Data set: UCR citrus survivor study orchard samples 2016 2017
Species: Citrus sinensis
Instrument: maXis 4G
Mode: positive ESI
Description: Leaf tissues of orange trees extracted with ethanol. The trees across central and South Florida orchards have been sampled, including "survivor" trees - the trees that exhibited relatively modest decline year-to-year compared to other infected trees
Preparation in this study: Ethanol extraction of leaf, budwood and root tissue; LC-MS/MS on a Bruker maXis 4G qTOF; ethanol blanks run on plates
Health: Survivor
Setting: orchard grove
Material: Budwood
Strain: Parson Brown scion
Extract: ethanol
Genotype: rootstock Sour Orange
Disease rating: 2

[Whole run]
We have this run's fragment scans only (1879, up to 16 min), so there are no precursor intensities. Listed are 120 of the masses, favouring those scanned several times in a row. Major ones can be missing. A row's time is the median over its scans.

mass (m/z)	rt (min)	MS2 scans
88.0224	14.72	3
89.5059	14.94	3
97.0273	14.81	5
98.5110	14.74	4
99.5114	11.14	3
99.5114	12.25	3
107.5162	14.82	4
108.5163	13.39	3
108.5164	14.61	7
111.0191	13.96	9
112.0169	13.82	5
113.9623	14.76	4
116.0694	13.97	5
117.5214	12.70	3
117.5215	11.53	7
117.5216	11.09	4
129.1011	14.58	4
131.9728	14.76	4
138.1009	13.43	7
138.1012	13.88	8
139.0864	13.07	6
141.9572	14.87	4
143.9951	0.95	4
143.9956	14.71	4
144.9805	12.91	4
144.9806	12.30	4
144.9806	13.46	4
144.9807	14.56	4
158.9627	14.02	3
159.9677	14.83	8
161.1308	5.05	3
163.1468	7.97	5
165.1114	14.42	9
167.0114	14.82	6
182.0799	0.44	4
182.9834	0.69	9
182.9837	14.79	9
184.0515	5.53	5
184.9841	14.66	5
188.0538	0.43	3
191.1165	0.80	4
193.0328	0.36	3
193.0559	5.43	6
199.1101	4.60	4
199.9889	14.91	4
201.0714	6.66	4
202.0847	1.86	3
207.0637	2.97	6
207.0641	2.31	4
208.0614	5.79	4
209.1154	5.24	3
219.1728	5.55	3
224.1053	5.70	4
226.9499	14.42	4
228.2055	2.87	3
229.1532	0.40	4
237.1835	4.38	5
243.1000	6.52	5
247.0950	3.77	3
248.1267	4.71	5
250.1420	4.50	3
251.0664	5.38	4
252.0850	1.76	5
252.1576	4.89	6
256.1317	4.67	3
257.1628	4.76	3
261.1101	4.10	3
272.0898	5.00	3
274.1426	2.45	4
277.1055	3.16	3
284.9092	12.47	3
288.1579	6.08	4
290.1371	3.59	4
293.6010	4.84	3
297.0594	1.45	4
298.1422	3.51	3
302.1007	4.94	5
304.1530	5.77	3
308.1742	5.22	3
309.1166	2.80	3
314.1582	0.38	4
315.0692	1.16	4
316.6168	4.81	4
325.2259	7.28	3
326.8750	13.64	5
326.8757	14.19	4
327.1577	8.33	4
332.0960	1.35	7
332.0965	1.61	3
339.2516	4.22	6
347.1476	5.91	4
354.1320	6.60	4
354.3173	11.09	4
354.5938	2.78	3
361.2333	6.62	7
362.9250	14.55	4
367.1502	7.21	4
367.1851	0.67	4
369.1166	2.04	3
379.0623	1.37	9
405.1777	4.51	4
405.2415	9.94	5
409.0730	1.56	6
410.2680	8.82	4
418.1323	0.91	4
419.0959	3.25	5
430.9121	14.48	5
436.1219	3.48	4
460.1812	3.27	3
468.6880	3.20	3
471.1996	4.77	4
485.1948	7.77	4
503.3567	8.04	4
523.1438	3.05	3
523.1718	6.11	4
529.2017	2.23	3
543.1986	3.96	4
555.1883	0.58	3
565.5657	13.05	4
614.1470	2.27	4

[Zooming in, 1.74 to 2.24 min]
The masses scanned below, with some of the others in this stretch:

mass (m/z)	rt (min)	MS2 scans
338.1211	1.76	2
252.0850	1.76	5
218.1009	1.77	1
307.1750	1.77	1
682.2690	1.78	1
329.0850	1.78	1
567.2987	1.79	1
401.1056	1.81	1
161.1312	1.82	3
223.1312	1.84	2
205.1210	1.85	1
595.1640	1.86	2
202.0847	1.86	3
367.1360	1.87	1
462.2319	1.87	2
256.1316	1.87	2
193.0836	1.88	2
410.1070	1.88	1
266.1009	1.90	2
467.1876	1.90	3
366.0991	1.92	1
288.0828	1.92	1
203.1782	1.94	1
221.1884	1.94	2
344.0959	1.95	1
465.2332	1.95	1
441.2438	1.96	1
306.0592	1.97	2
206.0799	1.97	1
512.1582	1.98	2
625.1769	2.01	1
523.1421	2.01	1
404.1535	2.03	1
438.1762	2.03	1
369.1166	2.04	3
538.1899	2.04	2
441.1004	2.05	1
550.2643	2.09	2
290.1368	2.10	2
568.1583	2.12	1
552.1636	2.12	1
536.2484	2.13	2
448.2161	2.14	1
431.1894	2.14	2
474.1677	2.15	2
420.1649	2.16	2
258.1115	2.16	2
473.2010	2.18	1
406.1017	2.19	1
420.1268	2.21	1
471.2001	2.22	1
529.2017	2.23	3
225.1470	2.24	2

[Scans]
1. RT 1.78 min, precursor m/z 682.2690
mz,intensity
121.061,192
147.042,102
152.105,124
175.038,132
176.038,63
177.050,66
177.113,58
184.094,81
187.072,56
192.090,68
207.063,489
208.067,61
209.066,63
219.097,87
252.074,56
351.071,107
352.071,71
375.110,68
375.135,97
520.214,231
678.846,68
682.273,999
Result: Neutral losses: C6H10O5 to 520.214.

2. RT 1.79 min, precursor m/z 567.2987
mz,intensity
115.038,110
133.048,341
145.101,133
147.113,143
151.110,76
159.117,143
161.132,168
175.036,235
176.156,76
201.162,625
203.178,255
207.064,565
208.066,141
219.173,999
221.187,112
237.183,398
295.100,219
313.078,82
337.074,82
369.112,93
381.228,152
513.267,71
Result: By mass alone: 161.132 C12H17+, 145.101 C11H13+, 115.038 C5H7O3+.

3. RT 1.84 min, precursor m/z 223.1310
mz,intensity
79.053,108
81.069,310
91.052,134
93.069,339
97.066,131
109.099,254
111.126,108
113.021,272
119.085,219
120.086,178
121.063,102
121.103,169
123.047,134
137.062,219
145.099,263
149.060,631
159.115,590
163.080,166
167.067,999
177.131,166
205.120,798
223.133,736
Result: Ion formula C13H19O3+; adduct and structure open. This scan alone may not settle the call.

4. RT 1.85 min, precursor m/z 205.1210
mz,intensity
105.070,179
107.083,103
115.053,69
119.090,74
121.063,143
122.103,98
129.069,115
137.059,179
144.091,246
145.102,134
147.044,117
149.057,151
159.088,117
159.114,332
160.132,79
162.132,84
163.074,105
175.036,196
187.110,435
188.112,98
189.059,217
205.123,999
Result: Neutral losses: H2O to 187.110, C3H6 to 163.074, C5H8 to 137.059. By mass alone: 129.069 C10H9+, 115.053 C9H7+, 105.070 C8H9+.

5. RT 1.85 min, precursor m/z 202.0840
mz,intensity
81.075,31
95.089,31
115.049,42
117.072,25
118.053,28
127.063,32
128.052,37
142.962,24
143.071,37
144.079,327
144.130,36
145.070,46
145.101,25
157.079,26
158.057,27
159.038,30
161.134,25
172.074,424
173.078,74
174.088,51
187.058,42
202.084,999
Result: Likely formula C12H11NO2 ([M+H]+, ion C12H12NO2+). This scan alone may not settle the call. (p = 0.75).
Assigned peaks:
- 202.084 = C12H12NO2+ precursor
- 172.074 = C11H10NO+
- 144.079 = C10H10N+

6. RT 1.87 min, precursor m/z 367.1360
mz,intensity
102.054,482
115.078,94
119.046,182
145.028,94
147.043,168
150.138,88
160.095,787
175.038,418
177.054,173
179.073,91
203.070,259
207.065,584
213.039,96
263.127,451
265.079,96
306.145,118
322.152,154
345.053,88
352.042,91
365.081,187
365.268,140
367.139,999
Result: Best ion formula, uncertain: C16H24NaO8+. This scan alone may not settle the call.

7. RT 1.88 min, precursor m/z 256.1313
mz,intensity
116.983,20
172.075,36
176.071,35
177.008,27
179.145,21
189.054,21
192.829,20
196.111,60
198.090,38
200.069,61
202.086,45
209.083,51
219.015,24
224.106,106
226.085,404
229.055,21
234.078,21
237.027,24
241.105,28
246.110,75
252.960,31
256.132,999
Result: Likely formula C16H17NO2 ([M+H]+, ion C16H18NO2+). (p = 0.83).
Chance of each structure for C16H17NO2 [M+H]+:
- N-Methylschinifoline, C=C(C)C=Cc1c(OC)c2ccccc2n(C)c1=O: 0.04
- Carbazomycin A, COc1c(C)c(C)c2[nH]c3ccccc3c2c1OC: 0.04
- COc1nc2ccc(C)cc2c2c1C=CC(C)(C)O2 (in silico): 0.03
- something else: 0.89
Assigned peaks:
- 256.132 = C16H18NO2+ precursor
- 226.085 = C14H12NO2+
- 224.106 = C15H14NO+
- 209.083 = C14H11NO+•
- 202.086 = C12H12NO2+
- 200.069 = C12H10NO2+
- 198.090 = C13H12NO+
- 196.111 = C14H14N+
- 172.075 = C11H10NO+

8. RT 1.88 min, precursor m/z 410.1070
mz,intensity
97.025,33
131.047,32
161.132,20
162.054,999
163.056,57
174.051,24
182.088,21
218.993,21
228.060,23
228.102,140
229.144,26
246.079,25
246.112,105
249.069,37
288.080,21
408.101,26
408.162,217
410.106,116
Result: Likely formula C18H19NO10 ([M+H]+, ion C18H20NO10+). (p = 0.75).
Chance of each structure for C18H19NO10 [M+H]+:
- O=C(O)CC(=O)OCC1OC(Oc2cccc3ccc(O)nc23)C(O)C(O)C1O (in silico): 0.12
- something else: 0.88
Assigned peaks:
- 410.106 = C18H20NO10+ precursor
- 246.112 = C14H16NO3+
- 228.102 = C14H14NO2+
- 162.054 = C9H8NO2+

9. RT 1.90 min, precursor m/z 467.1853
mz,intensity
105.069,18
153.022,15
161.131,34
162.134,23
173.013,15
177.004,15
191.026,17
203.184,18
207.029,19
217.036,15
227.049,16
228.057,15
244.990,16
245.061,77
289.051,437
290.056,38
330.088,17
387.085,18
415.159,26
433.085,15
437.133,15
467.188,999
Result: Best ion formula, uncertain: C21H32NaO10+. This scan alone may not settle the call. (p = 0.79).
Assigned peaks:
- 467.188 = C21H32NaO10+ precursor
- 415.159 = C19H27O10+
- 289.051 = C9H14NaO9+
- 245.061 = C8H14NaO7+
- 161.131 = C12H17+
- 105.069 = C8H9+

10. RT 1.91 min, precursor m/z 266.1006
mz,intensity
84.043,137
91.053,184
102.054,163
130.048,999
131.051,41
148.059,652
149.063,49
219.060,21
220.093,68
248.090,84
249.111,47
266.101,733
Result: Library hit: N-Phenylacetylglutamic acid; C13H15NO5; [M+H]+; C(C(=O)NC(CCC(=O)O)C(=O)O)c1ccccc1. Class: Organic acids and derivatives > Carboxylic acids and derivatives.
Assigned peaks:
- 266.101 = C13H16NO5+ precursor
- 148.059 = C5H10NO4+ (*NC(CCC(=O)O)C(=O)O)
- 130.048 = C5H8NO3+
- 102.054 = C4H8NO2+
- 91.053 = C7H7+ benzyl/tropylium
- 84.043 = C4H6NO+

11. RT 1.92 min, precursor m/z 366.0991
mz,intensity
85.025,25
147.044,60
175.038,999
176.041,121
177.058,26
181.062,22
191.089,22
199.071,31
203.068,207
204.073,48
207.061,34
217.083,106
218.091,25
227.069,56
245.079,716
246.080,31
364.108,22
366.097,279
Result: Best ion formula, uncertain: C17H20NO6S+. (p = 0.83).
Assigned peaks:
- 366.097 = C17H20NO6S+ precursor
- 245.079 = C14H13O4+
- 227.069 = C14H11O3+
- 217.083 = C13H13O3+
- 203.068 = C12H11O3+
- 175.038 = C10H7O3+
- 147.044 = C9H7O2+

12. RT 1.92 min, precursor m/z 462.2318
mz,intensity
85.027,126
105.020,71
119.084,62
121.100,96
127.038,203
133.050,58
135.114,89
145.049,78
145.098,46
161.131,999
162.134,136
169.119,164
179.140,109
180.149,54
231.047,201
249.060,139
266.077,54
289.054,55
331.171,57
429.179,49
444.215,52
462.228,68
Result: Best ion formula, uncertain: C21H36NO10+. This scan alone may not settle the call. (p = 0.55).
Assigned peaks:
- 462.228 = C21H36NO10+ precursor
- 289.054 = C11H13O9+
- 249.060 = C9H13O8+
- 231.047 = C9H11O7+
- 161.131 = C12H17+
- 145.049 = C6H9O4+
- 127.038 = C6H7O3+
- 121.100 = C9H13+
- 119.084 = C9H11+
- 85.027 = C4H5O2+

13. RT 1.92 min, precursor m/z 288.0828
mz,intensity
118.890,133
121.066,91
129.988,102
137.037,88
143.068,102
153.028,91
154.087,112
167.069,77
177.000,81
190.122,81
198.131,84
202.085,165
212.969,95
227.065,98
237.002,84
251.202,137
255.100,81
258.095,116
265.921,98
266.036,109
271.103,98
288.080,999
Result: Appears at about the same time as scan 10, and together they fit one molecule, C13H15NO5, as [M+H]+ there and [M+Na]+ here. That would make the ion C13H15NNaO5+.

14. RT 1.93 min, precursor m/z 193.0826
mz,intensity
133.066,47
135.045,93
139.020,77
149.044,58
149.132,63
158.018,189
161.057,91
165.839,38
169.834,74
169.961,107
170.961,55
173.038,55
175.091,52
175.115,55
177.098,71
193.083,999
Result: Best ion formula, uncertain: C9H14NaO3+. This scan alone may not settle the call.

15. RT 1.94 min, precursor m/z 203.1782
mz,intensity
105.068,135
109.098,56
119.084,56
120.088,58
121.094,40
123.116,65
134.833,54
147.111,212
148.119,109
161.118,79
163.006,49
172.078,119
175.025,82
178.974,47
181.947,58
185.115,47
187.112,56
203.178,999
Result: Best ion formula, uncertain: C15H23+.

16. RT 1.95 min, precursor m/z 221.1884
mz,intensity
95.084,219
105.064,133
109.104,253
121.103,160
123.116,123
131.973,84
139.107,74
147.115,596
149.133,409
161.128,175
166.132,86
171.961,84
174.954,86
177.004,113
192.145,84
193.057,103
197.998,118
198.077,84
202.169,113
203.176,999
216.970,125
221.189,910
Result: Ion formula C15H25O+; adduct and structure open.

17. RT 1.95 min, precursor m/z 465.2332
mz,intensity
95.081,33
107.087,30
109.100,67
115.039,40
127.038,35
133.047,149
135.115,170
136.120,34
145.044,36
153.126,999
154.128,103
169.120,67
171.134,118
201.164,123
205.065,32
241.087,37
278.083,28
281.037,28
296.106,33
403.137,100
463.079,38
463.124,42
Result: Best ion formula, uncertain: C21H37O11+. This scan alone may not settle the call. (p = 0.70).
Assigned peaks:
- 169.120 = C10H17O2+
- 153.126 = C10H17O+
- 109.100 = C8H13+

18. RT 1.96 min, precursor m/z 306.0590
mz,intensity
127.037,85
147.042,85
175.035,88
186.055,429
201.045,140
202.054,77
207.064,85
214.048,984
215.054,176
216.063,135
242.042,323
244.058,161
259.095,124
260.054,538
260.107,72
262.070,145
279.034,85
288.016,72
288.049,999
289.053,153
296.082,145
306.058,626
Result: Likely formula C14H11NO7 ([M+H]+, ion C14H12NO7+). (p = 0.83).
Chance of each structure for C14H11NO7 [M+H]+:
- 2-[(8-methoxy-2-oxochromen-3-yl)amino]but-2-enedioic acid, COc1cccc2cc(NC(=CC(=O)O)C(=O)O)c(=O)oc12: 0.08
- 2-[(6-methoxy-2-oxochromen-3-yl)amino]but-2-enedioic acid, COc1ccc2oc(=O)c(NC(=CC(=O)O)C(=O)O)cc2c1: 0.03
- something else: 0.89
Assigned peaks:
- 306.058 = C14H12NO7+ precursor
- 288.049 = C14H10NO6+
- 262.070 = C13H12NO5+
- 260.054 = C13H10NO5+
- 244.058 = C13H10NO4+
- 242.042 = C13H8NO4+
- 216.063 = C12H10NO3+
- 214.048 = C12H8NO3+
- 207.064 = C11H11O4+

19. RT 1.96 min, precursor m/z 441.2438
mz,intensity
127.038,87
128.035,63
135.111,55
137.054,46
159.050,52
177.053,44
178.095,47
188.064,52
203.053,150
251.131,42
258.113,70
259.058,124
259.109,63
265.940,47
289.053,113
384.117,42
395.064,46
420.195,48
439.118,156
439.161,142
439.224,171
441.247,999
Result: By mass alone: 127.038 C6H7O3+.

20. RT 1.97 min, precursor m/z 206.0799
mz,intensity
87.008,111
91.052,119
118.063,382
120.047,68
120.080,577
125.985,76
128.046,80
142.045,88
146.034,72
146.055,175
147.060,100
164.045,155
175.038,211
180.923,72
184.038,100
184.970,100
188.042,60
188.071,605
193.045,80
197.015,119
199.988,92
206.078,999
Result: Neutral losses: CH5N to 175.038, C3H2O3 to 120.080. By mass alone: 120.080 C8H10N+. Often a marker: 120.080 (phenylalanine immonium); isomers are possible.

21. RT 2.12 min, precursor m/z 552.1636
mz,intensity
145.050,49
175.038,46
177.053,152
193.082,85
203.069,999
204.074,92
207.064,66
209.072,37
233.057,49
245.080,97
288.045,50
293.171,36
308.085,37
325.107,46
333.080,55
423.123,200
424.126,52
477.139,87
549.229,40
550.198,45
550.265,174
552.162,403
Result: Likely formula C24H29N3O10S ([M+H]+, ion C24H30N3O10S+). This scan alone may not settle the call. (p = 0.78).
Chance of each structure for C24H29N3O10S [M+H]+:
- CC1(C)Oc2ccc3ccc(=O)oc3c2C(SCC(NC(=O)CCC(N)C(=O)O)C(=O)NCC(=O)O)C1O (in silico): 0.12
- something else: 0.88
Assigned peaks:
- 552.162 = C24H30N3O10S+ precursor
- 333.080 = C13H17O10+
- 207.064 = C11H11O4+
- 203.069 = C12H11O3+
- 177.053 = C10H9O3+
- 175.038 = C10H7O3+

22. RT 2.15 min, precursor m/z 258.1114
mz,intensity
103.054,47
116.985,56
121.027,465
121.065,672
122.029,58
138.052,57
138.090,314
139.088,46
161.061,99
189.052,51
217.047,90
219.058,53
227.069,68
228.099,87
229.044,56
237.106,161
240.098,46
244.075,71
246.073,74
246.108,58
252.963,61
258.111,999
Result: Likely formula C15H15NO3 ([M+H]+, ion C15H16NO3+). (p = 0.87).
Assigned peaks:
- 258.111 = C15H16NO3+ precursor
- 228.099 = C14H14NO2+
- 227.069 = C14H11O3+
- 138.090 = C8H12NO+
- 121.065 = C8H9O+
- 121.027 = C7H5O2+
- 103.054 = C8H7+

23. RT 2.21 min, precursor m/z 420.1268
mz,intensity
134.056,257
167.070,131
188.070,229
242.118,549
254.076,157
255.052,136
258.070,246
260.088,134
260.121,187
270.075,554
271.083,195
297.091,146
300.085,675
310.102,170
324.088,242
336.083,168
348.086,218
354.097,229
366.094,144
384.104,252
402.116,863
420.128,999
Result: Likely formula C20H21NO9 ([M+H]+, ion C20H22NO9+). (p = 0.85).
Chance of each structure for C20H21NO9 [M+H]+:
- Cn1c2c(O)cccc2c(=O)c2c(O)cc(O)c(C3OC(CO)C(O)C(O)C3O)c21 (in silico): 0.05
- Cn1c2cccc(O)c2c(=O)c2c(O)c(C3OC(CO)C(O)C(O)C3O)c(O)cc21 (in silico): 0.05
- something else: 0.90
Assigned peaks:
- 420.128 = C20H22NO9+ precursor
- 402.116 = C20H20NO8+
- 384.104 = C20H18NO7+
- 366.094 = C20H16NO6+
- 354.097 = C19H16NO6+
- 348.086 = C20H14NO5+
- 336.083 = C19H14NO5+
- 310.102 = C15H18O7+•
- 300.085 = C16H14NO5+
- 271.083 = C15H13NO4+•
- 270.075 = C15H12NO4+
- 260.088 = C11H16O7+•
- 258.070 = C11H14O7+•
- 255.052 = C14H9NO4+•
- 254.076 = C12H14O6+•
- 188.070 = C11H10NO2+
- 167.070 = C9H11O3+

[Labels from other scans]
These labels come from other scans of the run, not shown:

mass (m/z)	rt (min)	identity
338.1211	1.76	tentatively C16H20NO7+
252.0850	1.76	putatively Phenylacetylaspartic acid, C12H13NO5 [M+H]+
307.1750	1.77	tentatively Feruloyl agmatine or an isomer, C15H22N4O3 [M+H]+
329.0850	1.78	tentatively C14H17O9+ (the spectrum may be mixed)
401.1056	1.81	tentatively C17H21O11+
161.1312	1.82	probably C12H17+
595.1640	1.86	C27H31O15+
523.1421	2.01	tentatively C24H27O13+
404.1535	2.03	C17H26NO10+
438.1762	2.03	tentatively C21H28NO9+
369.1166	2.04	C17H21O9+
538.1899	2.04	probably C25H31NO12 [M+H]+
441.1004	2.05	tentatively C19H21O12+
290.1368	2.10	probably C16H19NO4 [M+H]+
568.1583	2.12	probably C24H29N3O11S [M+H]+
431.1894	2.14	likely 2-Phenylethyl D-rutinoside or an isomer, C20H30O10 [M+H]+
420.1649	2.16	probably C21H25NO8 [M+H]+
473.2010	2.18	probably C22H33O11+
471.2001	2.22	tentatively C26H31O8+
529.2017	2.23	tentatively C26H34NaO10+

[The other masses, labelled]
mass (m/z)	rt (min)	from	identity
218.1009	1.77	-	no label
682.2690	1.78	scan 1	no label
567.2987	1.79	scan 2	no label
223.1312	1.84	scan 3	probably C13H19O3+
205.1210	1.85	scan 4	no label
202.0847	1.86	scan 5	probably C12H11NO2 [M+H]+
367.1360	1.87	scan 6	tentatively C16H24NaO8+
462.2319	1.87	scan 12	tentatively C21H36NO10+
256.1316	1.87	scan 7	probably C16H17NO2 [M+H]+
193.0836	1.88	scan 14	tentatively C9H14NaO3+
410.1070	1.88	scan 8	probably C18H19NO10 [M+H]+
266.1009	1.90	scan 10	putatively N-Phenylacetylglutamic acid, C13H15NO5 [M+H]+
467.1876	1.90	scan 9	tentatively C21H32NaO10+
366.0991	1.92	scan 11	tentatively C17H20NO6S+
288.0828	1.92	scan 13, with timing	probably [M+Na]+ of the molecule that gives 266.1009 (putatively N-Phenylacetylglutamic acid)
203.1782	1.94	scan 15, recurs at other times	tentatively C15H23+ (perhaps background, or a peak's tail)
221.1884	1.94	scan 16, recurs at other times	probably C15H25O+ (perhaps background, or a peak's tail)
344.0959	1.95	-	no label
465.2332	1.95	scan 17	tentatively C21H37O11+
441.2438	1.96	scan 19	no label
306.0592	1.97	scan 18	probably C14H11NO7 [M+H]+
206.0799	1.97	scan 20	no label
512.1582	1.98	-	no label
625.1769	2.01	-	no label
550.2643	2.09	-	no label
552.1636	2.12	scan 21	probably C24H29N3O10S [M+H]+
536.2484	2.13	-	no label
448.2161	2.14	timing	probably [M+NH4]+ of the molecule that gives 431.1894 (likely 2-Phenylethyl D-rutinoside or an isomer)
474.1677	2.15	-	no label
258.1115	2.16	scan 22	probably C15H15NO3 [M+H]+
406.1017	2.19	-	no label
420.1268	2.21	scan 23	probably C20H21NO9 [M+H]+
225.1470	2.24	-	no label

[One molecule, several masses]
- At 1.90 min, 2 masses probably come from one molecule, putatively N-Phenylacetylglutamic acid (C13H15NO5): 266.1009 [M+H]+ and 288.0828 [M+Na]+.
- At 2.14 min, 2 masses probably come from one molecule, likely 2-Phenylethyl D-rutinoside or an isomer (C20H30O10): 431.1894 [M+H]+ and 448.2161 [M+NH4]+.